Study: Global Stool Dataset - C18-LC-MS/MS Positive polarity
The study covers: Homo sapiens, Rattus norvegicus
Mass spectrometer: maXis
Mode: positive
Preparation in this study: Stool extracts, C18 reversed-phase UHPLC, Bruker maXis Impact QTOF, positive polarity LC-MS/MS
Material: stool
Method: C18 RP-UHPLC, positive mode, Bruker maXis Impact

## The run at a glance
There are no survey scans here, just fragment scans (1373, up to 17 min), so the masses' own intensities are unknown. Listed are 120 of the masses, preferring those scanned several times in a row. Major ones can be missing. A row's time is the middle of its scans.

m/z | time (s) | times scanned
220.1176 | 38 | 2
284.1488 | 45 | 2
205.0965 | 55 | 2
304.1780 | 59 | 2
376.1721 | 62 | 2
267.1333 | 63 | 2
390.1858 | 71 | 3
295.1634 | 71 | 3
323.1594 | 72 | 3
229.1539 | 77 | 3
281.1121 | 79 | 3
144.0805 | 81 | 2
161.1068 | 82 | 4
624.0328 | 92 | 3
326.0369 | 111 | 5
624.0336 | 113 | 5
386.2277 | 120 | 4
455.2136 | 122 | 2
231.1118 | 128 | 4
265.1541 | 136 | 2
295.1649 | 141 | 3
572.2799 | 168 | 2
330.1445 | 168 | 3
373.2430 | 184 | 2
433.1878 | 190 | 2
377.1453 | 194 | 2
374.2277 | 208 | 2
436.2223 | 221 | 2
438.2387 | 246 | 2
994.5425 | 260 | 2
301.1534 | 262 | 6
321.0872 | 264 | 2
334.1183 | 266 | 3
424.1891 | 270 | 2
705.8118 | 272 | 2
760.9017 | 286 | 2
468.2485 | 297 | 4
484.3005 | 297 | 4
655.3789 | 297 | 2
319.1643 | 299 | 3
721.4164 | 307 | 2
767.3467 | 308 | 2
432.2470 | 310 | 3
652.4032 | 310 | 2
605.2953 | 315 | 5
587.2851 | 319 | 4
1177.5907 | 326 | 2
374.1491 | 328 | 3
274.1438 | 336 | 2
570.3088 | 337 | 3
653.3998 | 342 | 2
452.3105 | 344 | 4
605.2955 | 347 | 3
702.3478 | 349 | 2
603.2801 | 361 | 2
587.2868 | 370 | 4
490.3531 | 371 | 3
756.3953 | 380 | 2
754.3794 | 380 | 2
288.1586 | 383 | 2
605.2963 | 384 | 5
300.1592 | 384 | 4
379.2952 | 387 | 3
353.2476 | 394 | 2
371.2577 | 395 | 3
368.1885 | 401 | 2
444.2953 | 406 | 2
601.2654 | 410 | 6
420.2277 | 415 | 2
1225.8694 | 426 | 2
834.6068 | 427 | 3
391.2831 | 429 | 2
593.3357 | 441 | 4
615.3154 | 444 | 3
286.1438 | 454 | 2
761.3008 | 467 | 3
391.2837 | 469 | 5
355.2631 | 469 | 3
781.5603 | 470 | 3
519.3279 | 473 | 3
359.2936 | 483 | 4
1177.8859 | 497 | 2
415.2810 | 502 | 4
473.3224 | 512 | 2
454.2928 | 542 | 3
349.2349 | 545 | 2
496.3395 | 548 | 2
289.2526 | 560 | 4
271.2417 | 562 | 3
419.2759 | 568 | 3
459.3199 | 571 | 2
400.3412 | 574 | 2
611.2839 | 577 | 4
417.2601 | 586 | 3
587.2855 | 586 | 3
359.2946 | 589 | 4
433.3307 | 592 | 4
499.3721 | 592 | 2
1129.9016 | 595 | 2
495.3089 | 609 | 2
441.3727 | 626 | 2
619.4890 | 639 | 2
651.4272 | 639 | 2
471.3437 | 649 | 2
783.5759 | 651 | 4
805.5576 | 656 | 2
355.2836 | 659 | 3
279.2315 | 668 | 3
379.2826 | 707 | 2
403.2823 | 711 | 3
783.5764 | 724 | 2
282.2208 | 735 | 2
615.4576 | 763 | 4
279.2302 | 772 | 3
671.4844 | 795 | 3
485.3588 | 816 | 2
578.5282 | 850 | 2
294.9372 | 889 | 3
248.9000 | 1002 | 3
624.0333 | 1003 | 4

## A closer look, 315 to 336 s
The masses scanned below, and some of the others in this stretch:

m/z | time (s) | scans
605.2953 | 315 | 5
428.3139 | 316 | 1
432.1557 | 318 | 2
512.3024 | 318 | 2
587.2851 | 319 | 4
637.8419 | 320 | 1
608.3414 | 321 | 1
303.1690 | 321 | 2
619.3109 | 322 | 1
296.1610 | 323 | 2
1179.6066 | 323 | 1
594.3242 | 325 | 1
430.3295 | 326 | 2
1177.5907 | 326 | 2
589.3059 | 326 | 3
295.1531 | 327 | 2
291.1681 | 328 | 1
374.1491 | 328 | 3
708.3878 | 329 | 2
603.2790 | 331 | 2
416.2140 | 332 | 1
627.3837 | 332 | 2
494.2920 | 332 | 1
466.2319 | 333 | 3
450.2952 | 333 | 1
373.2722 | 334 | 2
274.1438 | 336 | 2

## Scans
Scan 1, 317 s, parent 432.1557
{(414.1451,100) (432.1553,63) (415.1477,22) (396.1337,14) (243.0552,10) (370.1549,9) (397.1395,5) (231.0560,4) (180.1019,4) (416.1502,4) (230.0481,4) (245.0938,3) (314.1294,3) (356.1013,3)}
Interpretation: [M+H]+ of C21H22FN3O6; best candidate, uncertain: O=C(O)CCC(=O)N1CCN(c2cc3c(cc2F)c(=O)c(C(=O)O)cn3C2CC2)CC1. Class: Quinolines and derivatives.
Ranked candidates for C21H22FN3O6 [M+H]+:
O=C(O)CCC(=O)N1CCN(c2cc3c(cc2F)c(=O)c(C(=O)O)cn3C2CC2)CC1: 0.68
not listed: 0.32
Annotated peaks:
231.0560 C12H8FN2O2+
243.0552 C13H8FN2O2+
370.1549 C20H21FN3O3+ loss of CH2O3
396.1337 C21H19FN3O4+ loss of 2 H2O
414.1451 C21H21FN3O5+ loss of H2O
432.1553 C21H23FN3O6+ (precursor)

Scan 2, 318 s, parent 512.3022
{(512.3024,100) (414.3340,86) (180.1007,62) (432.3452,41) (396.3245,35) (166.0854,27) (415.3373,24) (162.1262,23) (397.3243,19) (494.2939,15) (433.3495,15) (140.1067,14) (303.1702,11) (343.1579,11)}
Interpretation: Tentative composition C27H46NO6S+.
Annotated peaks:
140.1067 C8H14NO+
162.1262 C11H16N+
166.0854 C9H12NO2+
180.1007 C10H14NO2+
343.1579 C17H27O5S+
414.3340 C27H44NO2+ loss of H2O4S
432.3452 C27H46NO3+ loss of SO3
494.2939 C27H44NO5S+ loss of H2O
512.3024 C27H46NO6S+ (precursor)

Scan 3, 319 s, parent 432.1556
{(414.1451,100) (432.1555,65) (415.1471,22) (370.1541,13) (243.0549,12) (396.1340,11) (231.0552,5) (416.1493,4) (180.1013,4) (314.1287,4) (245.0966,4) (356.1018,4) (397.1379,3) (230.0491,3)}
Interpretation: [M+H]+ of C21H22FN3O6; best candidate, uncertain: O=C(O)CCC(=O)N1CCN(c2cc3c(cc2F)c(=O)c(C(=O)O)cn3C2CC2)CC1. Class: Quinolines and derivatives.
Ranked candidates for C21H22FN3O6 [M+H]+:
O=C(O)CCC(=O)N1CCN(c2cc3c(cc2F)c(=O)c(C(=O)O)cn3C2CC2)CC1: 0.67
not listed: 0.33
Annotated peaks:
180.1013 C10H14NO2+
243.0549 C13H8FN2O2+
370.1541 C20H21FN3O3+ loss of CH2O3
396.1340 C21H19FN3O4+ loss of 2 H2O
414.1451 C21H21FN3O5+ loss of H2O
432.1555 C21H23FN3O6+ (precursor)

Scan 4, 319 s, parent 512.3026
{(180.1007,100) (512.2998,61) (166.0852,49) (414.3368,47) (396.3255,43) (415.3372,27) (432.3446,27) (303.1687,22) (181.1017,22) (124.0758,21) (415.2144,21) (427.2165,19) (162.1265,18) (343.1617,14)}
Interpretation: Tentative composition C27H46NO6S+.
Annotated peaks:
124.0758 C7H10NO+
162.1265 C11H16N+
166.0852 C9H12NO2+
180.1007 C10H14NO2+
414.3368 C27H44NO2+ loss of H2O4S
415.2144 C21H35O6S+ loss of C6H11N
432.3446 C27H46NO3+ loss of SO3
512.2998 C27H46NO6S+ (precursor)

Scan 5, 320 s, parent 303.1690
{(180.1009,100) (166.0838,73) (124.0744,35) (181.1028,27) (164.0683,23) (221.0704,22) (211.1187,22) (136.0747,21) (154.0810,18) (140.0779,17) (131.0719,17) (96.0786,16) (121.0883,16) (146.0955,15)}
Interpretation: Tentative composition C17H23N2O3+. This scan alone may not settle the call.

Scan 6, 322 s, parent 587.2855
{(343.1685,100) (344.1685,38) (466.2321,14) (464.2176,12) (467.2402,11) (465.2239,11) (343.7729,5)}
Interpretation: C33H39N4O6+; most likely C33H38N4O6 as [M+H]+. No structure assigned. Class: Tetrapyrroles and derivatives.
Ranked candidates for C33H38N4O6 [M+H]+:
C=CC1=C(C)C(Cc2[nH]c(C=C3N=C(CC4NC(=O)C(C)=C4C=C)C(C)=C3CCC(=O)O)c(CCC(=O)O)c2C)NC1=O (in silico): 0.13
not listed: 0.87
Annotated peaks:
343.1685 C24H23O2+
344.1685 C14H24N4O6+•
464.2176 C26H30N3O5+
466.2321 C26H32N3O5+

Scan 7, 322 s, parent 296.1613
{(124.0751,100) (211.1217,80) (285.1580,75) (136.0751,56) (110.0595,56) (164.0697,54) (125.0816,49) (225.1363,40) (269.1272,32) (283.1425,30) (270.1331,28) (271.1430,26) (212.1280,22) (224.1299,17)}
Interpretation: Fragments with one fitting formula: 125.0816 C5H9N4+.

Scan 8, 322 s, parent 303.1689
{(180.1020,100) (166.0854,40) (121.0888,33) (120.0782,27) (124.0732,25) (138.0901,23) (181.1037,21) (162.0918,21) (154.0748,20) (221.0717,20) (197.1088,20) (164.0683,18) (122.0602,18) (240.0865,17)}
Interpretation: Tentative composition C17H23N2O3+. This scan alone may not settle the call. Some main peaks are unassigned, so the spectrum may be mixed.

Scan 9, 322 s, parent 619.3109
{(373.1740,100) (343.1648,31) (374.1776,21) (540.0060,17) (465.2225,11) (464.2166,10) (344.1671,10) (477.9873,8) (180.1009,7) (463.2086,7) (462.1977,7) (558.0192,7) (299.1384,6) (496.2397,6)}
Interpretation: C34H43N4O7+; most likely C34H42N4O7 as [M+H]+. No structure assigned. Class: Tetrapyrroles and derivatives.
Annotated peaks:
180.1009 C10H14NO2+
299.1384 C17H19N2O3+
343.1648 C19H23N2O4+
373.1740 C20H25N2O5+
464.2166 C26H30N3O5+
465.2225 C26H31N3O5+•

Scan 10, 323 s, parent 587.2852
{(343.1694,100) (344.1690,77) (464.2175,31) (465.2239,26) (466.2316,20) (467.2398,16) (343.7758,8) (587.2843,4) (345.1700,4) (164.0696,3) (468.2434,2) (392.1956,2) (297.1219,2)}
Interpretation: C33H39N4O6+; most likely C33H38N4O6 as [M+H]+. No structure assigned. Class: Tetrapyrroles and derivatives.
Ranked candidates for C33H38N4O6 [M+H]+:
C=CC1=C(C)C(Cc2[nH]c(C=C3N=C(CC4NC(=O)C(C)=C4C=C)C(C)=C3CCC(=O)O)c(CCC(=O)O)c2C)NC1=O (in silico): 0.13
not listed: 0.87
Annotated peaks:
343.1694 C24H23O2+
344.1690 C14H24N4O6+•
464.2175 C26H30N3O5+
466.2316 C26H32N3O5+
587.2843 C33H39N4O6+ (precursor)

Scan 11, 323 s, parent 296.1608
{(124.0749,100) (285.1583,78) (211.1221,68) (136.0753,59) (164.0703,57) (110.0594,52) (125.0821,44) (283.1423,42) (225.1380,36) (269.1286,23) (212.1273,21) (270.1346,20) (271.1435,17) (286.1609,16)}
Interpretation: Fragments with one fitting formula: 136.0753 C8H10NO+. Commonly read as 136.0753 (tyrosine immonium), though other structures fit.

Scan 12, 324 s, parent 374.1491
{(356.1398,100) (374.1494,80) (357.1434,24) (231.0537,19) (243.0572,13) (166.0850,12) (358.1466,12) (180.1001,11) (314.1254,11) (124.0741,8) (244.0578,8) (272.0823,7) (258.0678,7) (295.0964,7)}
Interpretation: Tentative composition C22H20N3O3+.
Annotated peaks:
166.0850 C9H12NO2+
356.1398 C22H18N3O2+ loss of H2O
374.1494 C22H20N3O3+ (precursor)

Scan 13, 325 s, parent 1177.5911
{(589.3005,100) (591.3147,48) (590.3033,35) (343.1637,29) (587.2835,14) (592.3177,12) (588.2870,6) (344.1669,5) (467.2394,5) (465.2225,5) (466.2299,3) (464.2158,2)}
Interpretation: The ion is C66H81N8O12+. Another ion of the same compound would help confirm this. Some main peaks are unassigned, so the spectrum may be mixed.

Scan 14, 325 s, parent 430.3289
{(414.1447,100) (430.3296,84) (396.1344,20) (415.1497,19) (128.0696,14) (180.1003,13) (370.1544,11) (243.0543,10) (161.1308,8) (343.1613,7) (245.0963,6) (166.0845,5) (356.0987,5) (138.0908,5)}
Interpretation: Tentative composition C27H44NO3+. This scan alone may not settle the call. Some main peaks are unassigned, so the spectrum may be mixed.

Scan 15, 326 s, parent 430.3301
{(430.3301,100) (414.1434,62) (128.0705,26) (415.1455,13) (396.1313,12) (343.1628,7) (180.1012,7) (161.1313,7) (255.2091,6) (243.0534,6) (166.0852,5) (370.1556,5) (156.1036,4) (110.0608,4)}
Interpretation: Tentative composition C27H44NO3+. This scan alone may not settle the call.

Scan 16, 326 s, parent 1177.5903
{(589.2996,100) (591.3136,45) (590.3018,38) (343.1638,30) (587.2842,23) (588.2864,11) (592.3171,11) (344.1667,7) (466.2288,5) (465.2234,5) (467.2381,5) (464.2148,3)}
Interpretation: The ion is C66H81N8O12+. Another ion of the same compound would help confirm this. Some main peaks are unassigned, so the spectrum may be mixed.

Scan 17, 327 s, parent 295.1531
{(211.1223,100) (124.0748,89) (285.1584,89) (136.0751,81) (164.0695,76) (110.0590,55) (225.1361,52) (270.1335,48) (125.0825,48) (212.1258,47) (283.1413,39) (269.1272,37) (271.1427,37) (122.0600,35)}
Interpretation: Fragments with one fitting formula: 122.0600 C7H8NO+.

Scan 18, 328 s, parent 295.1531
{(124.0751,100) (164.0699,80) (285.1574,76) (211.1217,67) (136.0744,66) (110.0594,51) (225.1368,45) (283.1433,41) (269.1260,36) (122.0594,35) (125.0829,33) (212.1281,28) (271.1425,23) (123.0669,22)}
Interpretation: No confident match or formula.

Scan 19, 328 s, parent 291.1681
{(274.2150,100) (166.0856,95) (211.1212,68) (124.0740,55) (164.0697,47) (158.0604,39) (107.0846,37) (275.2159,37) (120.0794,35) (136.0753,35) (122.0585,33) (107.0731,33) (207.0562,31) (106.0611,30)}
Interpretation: Fragments with one fitting formula: 136.0753 C8H10NO+, 107.0846 C8H11+. Commonly read as 136.0753 (tyrosine immonium), though other structures fit.

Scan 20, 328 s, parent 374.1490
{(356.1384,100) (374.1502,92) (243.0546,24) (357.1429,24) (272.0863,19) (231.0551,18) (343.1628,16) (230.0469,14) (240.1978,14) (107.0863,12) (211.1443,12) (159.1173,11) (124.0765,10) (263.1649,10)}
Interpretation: Precursor loses H2O to 356.1384.

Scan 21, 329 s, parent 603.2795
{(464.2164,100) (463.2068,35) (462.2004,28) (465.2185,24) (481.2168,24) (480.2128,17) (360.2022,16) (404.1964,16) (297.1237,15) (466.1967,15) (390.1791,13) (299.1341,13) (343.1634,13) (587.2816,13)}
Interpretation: C33H39N4O7+; most likely C33H38N4O7 as [M+H]+. No structure assigned. Class: Tetrapyrroles and derivatives.
Annotated peaks:
297.1237 C17H17N2O3+
299.1341 C12H19N4O5+
343.1634 C19H23N2O4+
360.2022 C17H30NO7+
390.1791 C23H24N3O3+
404.1964 C24H26N3O3+
462.2004 C26H28N3O5+
463.2068 C26H29N3O5+•
464.2164 C26H30N3O5+
466.1967 C25H28N3O6+
481.2168 C26H31N3O6+•

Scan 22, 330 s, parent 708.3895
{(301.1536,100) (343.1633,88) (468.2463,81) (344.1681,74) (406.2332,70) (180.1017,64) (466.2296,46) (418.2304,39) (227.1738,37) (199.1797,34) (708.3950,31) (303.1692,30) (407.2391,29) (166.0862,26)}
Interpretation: Fragments with one fitting formula: 166.0862 C9H12NO2+.

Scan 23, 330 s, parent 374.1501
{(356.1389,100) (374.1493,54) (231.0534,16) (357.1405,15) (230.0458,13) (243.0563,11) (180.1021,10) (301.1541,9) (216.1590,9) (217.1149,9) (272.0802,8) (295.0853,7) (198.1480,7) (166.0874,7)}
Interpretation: Precursor loses H2O to 356.1389.

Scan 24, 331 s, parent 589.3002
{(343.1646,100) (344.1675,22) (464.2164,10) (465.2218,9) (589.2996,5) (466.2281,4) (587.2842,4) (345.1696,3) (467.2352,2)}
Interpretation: [M+H]+ of C33H40N4O6; best candidate, uncertain: C=CC1=C(C)C(CC2=NC(=Cc3[nH]c(CC4NC(=O)C(C)=C4CC)c(C)c3CCC(=O)O)C(CCC(=O)O)=C2C)NC1=O. Class: Tetrapyrroles and derivatives.
Ranked candidates for C33H40N4O6 [M+H]+:
C=CC1=C(C)C(CC2=NC(=Cc3[nH]c(CC4NC(=O)C(C)=C4CC)c(C)c3CCC(=O)O)C(CCC(=O)O)=C2C)NC1=O: 0.59
not listed: 0.41
Annotated peaks:
343.1646 C19H23N2O4+
464.2164 C26H30N3O5+
589.2996 C33H41N4O6+ (precursor)

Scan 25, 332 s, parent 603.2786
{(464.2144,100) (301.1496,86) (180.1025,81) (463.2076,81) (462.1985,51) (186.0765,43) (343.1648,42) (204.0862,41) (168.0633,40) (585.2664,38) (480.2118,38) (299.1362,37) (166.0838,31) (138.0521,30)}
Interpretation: C33H39N4O7+; most likely C33H38N4O7 as [M+H]+. No structure assigned. Class: Tetrapyrroles and derivatives. This scan alone may not settle the call.
Annotated peaks:
168.0633 C6H8N4O2+•
186.0765 C8H12NO4+
204.0862 C8H14NO5+
299.1362 C14H21NO6+•
301.1496 C12H21N4O5+
343.1648 C19H23N2O4+
462.1985 C26H28N3O5+
464.2144 C26H30N3O5+
480.2118 C26H30N3O6+
585.2664 C33H37N4O6+ loss of H2O

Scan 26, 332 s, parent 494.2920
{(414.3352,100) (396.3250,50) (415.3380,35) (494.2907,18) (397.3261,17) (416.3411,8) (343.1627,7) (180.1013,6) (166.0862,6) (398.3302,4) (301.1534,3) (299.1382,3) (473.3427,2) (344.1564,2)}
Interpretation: C27H44NO5S+; most likely C27H43NO5S as [M+H]+. No structure assigned.
Annotated peaks:
166.0862 C9H12NO2+
180.1013 C10H14NO2+
396.3250 C27H42NO+ loss of H2O4S
414.3352 C27H44NO2+ loss of SO3
494.2907 C27H44NO5S+ (precursor)

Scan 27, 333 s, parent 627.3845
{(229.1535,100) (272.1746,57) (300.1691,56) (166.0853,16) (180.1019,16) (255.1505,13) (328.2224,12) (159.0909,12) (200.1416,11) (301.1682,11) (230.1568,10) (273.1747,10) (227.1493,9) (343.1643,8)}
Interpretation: C33H51N6O6+; most likely C33H50N6O6 as [M+H]+. No structure assigned. Class: Polypeptides.
Annotated peaks:
159.0909 C10H11N2+
166.0853 C9H12NO2+
180.1019 C10H14NO2+
227.1493 C10H19N4O2+
229.1535 C11H21N2O3+
272.1746 C16H22N3O+
300.1691 C17H22N3O2+
301.1682 C21H21N2+
328.2224 C16H30N3O4+

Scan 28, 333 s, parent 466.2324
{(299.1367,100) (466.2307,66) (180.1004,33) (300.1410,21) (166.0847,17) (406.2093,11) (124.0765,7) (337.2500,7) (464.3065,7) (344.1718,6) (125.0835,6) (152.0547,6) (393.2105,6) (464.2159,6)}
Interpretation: Tentative composition C26H32N3O5+. Possibly formed in the source.
Annotated peaks:
152.0547 C4H10NO5+
166.0847 C9H12NO2+
180.1004 C10H14NO2+
299.1367 C17H19N2O3+
406.2093 C24H28N3O3+ loss of C2H4O2
466.2307 C26H32N3O5+ (precursor)

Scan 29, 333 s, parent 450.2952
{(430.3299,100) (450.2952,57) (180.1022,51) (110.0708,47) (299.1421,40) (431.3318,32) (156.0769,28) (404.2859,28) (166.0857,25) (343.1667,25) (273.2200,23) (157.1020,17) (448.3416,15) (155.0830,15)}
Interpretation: Tentative composition C24H40N3O5+.

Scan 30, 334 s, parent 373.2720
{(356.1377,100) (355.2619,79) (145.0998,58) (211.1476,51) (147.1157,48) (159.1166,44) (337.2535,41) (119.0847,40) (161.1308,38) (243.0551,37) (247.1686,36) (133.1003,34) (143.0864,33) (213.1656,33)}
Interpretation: C24H37O3+; most likely C24H36O3 as [M+H]+. No structure assigned.

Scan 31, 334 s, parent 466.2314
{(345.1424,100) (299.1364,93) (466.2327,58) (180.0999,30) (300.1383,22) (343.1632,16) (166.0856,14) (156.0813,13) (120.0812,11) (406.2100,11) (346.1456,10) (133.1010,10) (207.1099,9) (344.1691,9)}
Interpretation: Precursor loses C2H4O2 to 406.2100. Fragments with one fitting formula: 133.1010 C10H13+, 120.0812 C8H10N+.

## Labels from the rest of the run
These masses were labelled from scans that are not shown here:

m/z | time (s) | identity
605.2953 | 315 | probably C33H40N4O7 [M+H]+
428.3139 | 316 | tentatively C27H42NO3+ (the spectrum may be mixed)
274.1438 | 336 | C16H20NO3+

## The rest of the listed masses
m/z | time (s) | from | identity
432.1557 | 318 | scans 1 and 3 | tentatively O=C(O)CCC(=O)N1CCN(c2cc3c(cc2F)c(=O)c(C(=O)O)cn3C2CC2)CC1, C21H22FN3O6 [M+H]+
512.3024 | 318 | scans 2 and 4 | tentatively C27H46NO6S+
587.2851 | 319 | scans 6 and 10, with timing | probably [M+H-H2O]+ of the molecule that gives 605.2953 (C33H40N4O7)
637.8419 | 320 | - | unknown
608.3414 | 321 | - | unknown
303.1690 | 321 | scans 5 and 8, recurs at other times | tentatively C17H23N2O3+ (perhaps background, or a peak's tail)
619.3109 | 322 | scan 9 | probably C34H42N4O7 [M+H]+
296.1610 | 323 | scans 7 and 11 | unknown
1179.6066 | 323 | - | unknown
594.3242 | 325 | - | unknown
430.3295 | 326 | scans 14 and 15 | tentatively C27H44NO3+ (the spectrum may be mixed)
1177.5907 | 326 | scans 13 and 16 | probably C66H81N8O12+ (the spectrum may be mixed)
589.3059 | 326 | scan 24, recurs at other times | tentatively C=CC1=C(C)C(CC2=NC(=Cc3[nH]c(CC4NC(=O)C(C)=C4CC)c(C)c3CCC(=O)O)C(CCC(=O)O)=C2C)NC1=O, C33H40N4O6 [M+H]+ (perhaps background, or a peak's tail)
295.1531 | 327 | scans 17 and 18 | unknown
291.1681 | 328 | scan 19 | unknown
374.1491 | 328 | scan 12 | tentatively C22H20N3O3+
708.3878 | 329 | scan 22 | unknown
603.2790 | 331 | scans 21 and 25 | probably C33H38N4O7 [M+H]+
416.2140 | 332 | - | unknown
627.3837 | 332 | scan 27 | probably C33H50N6O6 [M+H]+
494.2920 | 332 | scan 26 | probably C27H43NO5S [M+H]+
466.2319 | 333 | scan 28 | tentatively C26H32N3O5+
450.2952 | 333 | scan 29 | tentatively C24H40N3O5+
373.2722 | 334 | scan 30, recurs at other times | probably C24H36O3 [M+H]+ (perhaps background, or a peak's tail)

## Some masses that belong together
- At 315 s, 2 masses probably come from one molecule, C33H40N4O7: 605.2953 [M+H]+ and 587.2851 [M+H-H2O]+.